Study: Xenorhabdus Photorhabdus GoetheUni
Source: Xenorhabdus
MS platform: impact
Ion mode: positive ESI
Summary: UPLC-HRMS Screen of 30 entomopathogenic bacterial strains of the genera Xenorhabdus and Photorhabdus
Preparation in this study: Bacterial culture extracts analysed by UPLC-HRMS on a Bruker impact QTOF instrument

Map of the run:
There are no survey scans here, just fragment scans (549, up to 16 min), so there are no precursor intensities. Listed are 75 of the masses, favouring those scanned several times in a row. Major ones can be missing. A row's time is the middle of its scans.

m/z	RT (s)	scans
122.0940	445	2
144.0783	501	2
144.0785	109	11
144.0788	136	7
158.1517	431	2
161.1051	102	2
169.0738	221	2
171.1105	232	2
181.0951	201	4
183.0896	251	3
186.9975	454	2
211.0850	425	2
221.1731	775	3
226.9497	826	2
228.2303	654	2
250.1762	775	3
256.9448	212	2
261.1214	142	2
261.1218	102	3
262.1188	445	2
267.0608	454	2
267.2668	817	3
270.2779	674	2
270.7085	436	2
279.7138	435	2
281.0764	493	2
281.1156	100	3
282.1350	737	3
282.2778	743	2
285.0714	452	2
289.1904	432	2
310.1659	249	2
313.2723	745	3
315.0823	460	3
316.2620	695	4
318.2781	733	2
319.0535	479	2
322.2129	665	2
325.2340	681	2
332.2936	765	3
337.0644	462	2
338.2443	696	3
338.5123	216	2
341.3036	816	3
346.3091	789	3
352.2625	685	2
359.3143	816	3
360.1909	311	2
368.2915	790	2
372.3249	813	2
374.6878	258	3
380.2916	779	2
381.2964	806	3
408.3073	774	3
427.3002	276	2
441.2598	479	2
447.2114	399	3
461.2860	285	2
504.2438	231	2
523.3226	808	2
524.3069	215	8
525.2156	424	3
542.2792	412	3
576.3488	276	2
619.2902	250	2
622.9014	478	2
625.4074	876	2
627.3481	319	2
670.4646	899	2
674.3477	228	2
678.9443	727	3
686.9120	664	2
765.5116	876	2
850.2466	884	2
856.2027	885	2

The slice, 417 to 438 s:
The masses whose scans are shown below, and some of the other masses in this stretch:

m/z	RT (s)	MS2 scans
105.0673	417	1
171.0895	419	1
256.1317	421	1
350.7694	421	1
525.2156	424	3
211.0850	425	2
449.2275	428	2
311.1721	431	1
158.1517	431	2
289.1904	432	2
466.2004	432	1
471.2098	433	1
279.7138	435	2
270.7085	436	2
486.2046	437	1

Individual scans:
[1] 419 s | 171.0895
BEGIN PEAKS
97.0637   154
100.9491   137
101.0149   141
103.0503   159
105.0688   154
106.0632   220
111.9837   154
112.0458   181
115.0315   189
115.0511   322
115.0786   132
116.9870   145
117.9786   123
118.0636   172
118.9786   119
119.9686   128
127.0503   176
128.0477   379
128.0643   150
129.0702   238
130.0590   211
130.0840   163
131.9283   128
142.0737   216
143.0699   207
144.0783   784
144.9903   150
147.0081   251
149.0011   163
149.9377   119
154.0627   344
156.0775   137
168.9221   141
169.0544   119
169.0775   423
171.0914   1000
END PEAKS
Tentative composition C11H11N2+. This ion alone may not settle the call. Some main peaks are unassigned, so the spectrum may be mixed.

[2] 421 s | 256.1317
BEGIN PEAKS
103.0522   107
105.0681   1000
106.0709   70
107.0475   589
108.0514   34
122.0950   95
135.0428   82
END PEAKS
Composition C16H18NO2+; not identified further. Estimated probability 1.00.
Assigned peaks: 103.0522: C8H7+; 105.0681: C8H9+; 107.0475: C7H7O+; 122.0950: C8H12N+; 135.0428: C8H7O2+

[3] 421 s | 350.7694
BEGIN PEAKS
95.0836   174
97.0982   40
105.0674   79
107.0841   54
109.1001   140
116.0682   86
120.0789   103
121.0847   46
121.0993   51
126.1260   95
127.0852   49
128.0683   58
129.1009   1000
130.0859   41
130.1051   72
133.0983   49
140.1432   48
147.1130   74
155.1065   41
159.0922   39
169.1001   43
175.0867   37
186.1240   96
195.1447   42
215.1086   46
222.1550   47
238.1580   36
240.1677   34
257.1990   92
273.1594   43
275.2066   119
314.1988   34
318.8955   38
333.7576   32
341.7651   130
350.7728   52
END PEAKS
Fragments with one fitting formula: 126.1260 C8H16N+, 116.0682 C5H10NO2+.

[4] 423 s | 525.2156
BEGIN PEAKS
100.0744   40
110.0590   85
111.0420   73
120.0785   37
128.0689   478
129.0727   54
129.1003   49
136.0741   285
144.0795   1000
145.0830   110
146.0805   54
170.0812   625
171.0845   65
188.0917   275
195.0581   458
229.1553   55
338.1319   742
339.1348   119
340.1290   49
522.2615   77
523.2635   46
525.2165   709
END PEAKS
C27H33N4O5S+; most likely C27H32N4O5S as [M+H]+. No structure assigned. Estimated probability 0.78. Class: Organooxygen compounds.
Assigned peaks: 110.0590: C6H8NO+; 111.0420: C6H7O2+; 128.0689: C6H10NO2+; 129.1003: C6H13N2O+; 136.0741: C8H10NO+; 144.0795: C10H10N+; 146.0805: C6H12NO3+; 170.0812: C8H12NO3+; 188.0917: C8H14NO4+; 195.0581: C9H11N2OS+; 229.1553: C16H21O+; 525.2165: C27H33N4O5S+ precursor

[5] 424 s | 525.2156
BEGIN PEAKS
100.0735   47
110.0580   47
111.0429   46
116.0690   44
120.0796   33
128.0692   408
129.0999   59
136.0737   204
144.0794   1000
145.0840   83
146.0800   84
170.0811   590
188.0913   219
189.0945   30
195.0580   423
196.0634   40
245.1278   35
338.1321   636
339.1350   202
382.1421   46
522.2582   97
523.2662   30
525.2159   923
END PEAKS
C27H33N4O5S+; most likely C27H32N4O5S as [M+H]+. No structure assigned. Estimated probability 0.78. Class: Organooxygen compounds.
Assigned peaks: 110.0580: C6H8NO+; 111.0429: C6H7O2+; 116.0690: C5H10NO2+; 128.0692: C6H10NO2+; 129.0999: C6H13N2O+; 136.0737: C8H10NO+; 144.0794: C10H10N+; 146.0800: C6H12NO3+; 170.0811: C8H12NO3+; 188.0913: C8H14NO4+; 195.0580: C9H11N2OS+; 525.2159: C27H33N4O5S+ precursor

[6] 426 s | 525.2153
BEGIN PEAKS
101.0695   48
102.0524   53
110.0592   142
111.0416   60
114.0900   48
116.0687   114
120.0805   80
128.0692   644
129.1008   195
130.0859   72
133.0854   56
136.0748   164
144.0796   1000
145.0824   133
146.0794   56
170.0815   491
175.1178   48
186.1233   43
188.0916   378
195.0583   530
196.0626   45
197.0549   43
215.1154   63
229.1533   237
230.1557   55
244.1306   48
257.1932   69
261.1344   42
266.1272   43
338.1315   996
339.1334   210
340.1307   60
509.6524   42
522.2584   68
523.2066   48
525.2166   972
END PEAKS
C27H33N4O5S+; most likely C27H32N4O5S as [M+H]+. No structure assigned. Estimated probability 0.76.
Assigned peaks: 101.0695: C4H9N2O+; 110.0592: C6H8NO+; 114.0900: C6H12NO+; 116.0687: C5H10NO2+; 120.0805: C8H10N+; 128.0692: C6H10NO2+; 129.1008: C6H13N2O+; 130.0859: C6H12NO2+; 136.0748: C8H10NO+; 144.0796: C10H10N+; 146.0794: C6H12NO3+; 175.1178: C6H15N4O2+; 188.0916: C8H14NO4+; 195.0583: C9H11N2OS+; 215.1154: C13H15N2O+; 229.1533: C11H21N2O3+; 244.1306: C15H18NO2+; 338.1315: C19H20N3OS+; 525.2166: C27H33N4O5S+ precursor

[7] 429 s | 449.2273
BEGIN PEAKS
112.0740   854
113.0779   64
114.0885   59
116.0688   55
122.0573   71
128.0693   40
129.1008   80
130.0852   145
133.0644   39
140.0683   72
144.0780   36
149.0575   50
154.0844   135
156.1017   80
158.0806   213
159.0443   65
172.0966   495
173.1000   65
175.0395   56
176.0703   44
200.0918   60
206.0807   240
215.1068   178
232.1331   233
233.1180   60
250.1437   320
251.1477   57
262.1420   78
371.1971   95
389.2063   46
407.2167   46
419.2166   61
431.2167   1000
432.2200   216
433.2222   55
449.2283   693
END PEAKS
C23H33N2O7+; most likely C23H32N2O7 as [M+H]+. No structure assigned. Estimated probability 0.97.
Assigned peaks: 112.0740: C6H10NO+; 114.0885: C6H12NO+; 116.0688: C5H10NO2+; 122.0573: C7H8NO+; 128.0693: C6H10NO2+; 129.1008: C6H13N2O+; 130.0852: C6H12NO2+; 140.0683: C7H10NO2+; 149.0575: C9H9O2+; 154.0844: C8H12NO2+; 156.1017: C8H14NO2+; 158.0806: C7H12NO3+; 159.0443: C10H7O2+; 172.0966: C8H14NO3+; 176.0703: C10H10NO2+; 206.0807: C11H12NO3+; 215.1068: C14H15O2+; 232.1331: C14H18NO2+; 262.1420: C15H20NO3+; 371.1971: C21H27N2O4+ (loss of C2H6O3); 389.2063: C21H29N2O5+ (loss of C2H4O2); 407.2167: C21H31N2O6+ (loss of C2H2O); 419.2166: C22H31N2O6+ (loss of CH2O); 431.2167: C23H31N2O6+ (loss of H2O); 449.2283: C23H33N2O7+ precursor
Candidates for C23H32N2O7 [M+H]+, with the chance of each: CCCNC1CC(=O)OC1C(O)C(=O)NC(CC(C)C)C1Cc2cccc(O)c2C(=O)O1, p=13%; CC(=O)OC(C1CCCN1)C(O)C(=O)NC(CC(C)C)C1Cc2cccc(O)c2C(=O)O1 (in silico), p=4%; other, p=83%

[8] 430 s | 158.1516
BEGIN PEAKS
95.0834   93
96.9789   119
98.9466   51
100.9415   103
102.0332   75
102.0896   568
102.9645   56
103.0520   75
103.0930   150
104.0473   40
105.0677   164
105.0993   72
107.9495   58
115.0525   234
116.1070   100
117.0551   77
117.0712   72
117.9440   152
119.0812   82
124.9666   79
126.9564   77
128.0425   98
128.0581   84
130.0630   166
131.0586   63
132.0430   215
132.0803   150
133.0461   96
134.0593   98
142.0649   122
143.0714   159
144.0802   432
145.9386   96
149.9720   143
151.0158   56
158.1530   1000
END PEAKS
Tentative composition C9H20NO+. May be an in-source fragment. Some main peaks are unassigned, so the spectrum may be mixed.

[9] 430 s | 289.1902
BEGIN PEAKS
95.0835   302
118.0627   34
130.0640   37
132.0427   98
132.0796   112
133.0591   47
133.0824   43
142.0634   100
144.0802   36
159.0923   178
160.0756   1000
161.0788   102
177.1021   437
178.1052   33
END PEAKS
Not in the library, but it fragments like Trp-C7:0 (CCCCCCC(=O)NC(Cc1c[nH]c2ccccc12)C(=O)O) offset by -27.9949 = -CO. 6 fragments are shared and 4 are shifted. Formula C17H24N2O2, [M+H]+. The scaffold is a hypothesis.
Assigned peaks: 95.0835: C7H11+; 118.0627: C8H8N+; 130.0640: C9H8N+; 132.0796: C9H10N+; 142.0634: C10H8N+; 144.0802: C10H10N+; 160.0756: C10H10NO+; 177.1021: C10H13N2O+

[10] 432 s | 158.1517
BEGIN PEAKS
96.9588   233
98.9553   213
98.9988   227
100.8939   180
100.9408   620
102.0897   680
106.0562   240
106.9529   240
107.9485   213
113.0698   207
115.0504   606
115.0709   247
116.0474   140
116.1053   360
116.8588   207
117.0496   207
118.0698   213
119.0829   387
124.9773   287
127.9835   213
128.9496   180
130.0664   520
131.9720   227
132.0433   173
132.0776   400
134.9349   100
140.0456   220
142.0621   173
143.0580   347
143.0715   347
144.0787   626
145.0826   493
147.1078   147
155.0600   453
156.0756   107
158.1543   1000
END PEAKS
Losses from the precursor: C3H6 to 116.1053, C4H8 to 102.0897.

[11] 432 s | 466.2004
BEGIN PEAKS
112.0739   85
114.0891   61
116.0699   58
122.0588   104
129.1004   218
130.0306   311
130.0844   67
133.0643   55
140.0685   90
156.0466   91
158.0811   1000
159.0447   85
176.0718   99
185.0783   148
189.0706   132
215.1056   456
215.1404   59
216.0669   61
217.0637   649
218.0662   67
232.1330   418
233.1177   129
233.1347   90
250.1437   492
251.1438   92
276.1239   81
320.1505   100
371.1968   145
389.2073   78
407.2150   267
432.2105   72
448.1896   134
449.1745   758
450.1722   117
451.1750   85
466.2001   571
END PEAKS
Formula candidates: C22H32N3O6S+, score 0.40; C19H36N3O6S2+, score 0.28; C27H32NO4S+, score 0.25. Losses from the precursor: NH3 to 449.1745, H2O to 448.1896. Fragments with one fitting formula: 116.0699 C5H10NO2+.

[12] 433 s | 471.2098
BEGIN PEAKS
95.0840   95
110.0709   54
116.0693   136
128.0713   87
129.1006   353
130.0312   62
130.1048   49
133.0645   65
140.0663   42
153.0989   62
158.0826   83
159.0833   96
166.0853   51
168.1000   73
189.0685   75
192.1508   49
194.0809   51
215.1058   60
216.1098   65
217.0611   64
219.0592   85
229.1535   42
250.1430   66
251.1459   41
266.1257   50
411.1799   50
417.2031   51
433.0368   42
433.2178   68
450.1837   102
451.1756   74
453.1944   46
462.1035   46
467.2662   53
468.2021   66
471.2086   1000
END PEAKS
C23H32N2NaO7+; most likely C23H32N2O7 as [M+Na]+. No structure assigned. This ion alone may not settle the call. Estimated probability 0.75.
Assigned peaks: 116.0693: C5H10NO2+; 129.1006: C6H13N2O+; 133.0645: C9H9O+; 140.0663: C5H11NNaO2+; 166.0853: C9H12NO2+; 168.1000: C9H14NO2+; 189.0685: C15H9+; 194.0809: C10H12NO3+; 215.1058: C14H15O2+; 250.1430: C14H20NO3+; 251.1459: C11H23O6+; 453.1944: C23H30N2NaO6+ (loss of H2O); 471.2086: C23H32N2NaO7+ precursor

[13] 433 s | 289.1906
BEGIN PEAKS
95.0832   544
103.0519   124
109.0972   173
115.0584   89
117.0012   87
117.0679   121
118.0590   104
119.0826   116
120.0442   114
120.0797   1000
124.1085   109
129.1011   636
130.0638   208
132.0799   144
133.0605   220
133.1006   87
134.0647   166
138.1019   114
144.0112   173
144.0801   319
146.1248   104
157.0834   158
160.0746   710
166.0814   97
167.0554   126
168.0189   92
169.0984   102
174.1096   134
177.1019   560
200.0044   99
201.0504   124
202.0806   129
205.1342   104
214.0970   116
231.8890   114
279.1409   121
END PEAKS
Tentative composition C17H25N2O2+. Estimated probability 0.52.
Assigned peaks: 95.0832: C7H11+; 103.0519: C8H7+; 117.0679: C9H9+; 119.0826: C9H11+; 120.0442: C7H6NO+; 120.0797: C8H10N+; 129.1011: C6H13N2O+; 130.0638: C9H8N+; 132.0799: C9H10N+; 133.1006: C10H13+; 144.0801: C10H10N+; 160.0746: C10H10NO+; 169.0984: C13H13+; 177.1019: C10H13N2O+

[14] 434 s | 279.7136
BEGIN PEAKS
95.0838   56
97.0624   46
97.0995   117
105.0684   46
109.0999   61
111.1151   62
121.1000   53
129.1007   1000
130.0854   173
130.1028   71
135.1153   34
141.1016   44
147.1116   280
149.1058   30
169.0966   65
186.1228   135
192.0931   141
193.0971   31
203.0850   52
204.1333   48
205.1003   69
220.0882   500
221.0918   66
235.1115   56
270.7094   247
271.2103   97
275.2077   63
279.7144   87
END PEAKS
Not annotated.

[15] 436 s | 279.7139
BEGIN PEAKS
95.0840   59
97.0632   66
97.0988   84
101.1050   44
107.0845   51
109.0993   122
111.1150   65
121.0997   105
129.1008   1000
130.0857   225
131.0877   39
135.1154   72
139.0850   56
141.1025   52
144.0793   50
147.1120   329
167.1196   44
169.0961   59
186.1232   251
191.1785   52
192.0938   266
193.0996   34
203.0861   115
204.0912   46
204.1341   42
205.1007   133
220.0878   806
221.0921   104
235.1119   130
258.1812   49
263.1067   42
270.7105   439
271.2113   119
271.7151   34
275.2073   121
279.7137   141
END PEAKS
No confident match or formula.

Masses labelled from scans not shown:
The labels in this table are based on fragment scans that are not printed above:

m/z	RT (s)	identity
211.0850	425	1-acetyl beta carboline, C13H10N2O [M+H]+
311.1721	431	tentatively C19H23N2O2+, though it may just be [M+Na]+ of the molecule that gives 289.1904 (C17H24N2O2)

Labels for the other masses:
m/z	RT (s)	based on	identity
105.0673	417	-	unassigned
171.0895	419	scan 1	tentatively C11H11N2+ (the spectrum may be mixed)
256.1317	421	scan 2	C16H18NO2+
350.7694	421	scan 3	unassigned
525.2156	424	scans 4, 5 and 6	probably C27H32N4O5S [M+H]+
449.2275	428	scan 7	probably C23H32N2O7 [M+H]+
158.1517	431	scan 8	tentatively C9H20NO+ (the spectrum may be mixed)
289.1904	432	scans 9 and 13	probably C17H24N2O2 [M+H]+
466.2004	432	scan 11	unassigned
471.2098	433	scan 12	probably C23H32N2O7 [M+Na]+
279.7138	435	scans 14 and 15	unassigned
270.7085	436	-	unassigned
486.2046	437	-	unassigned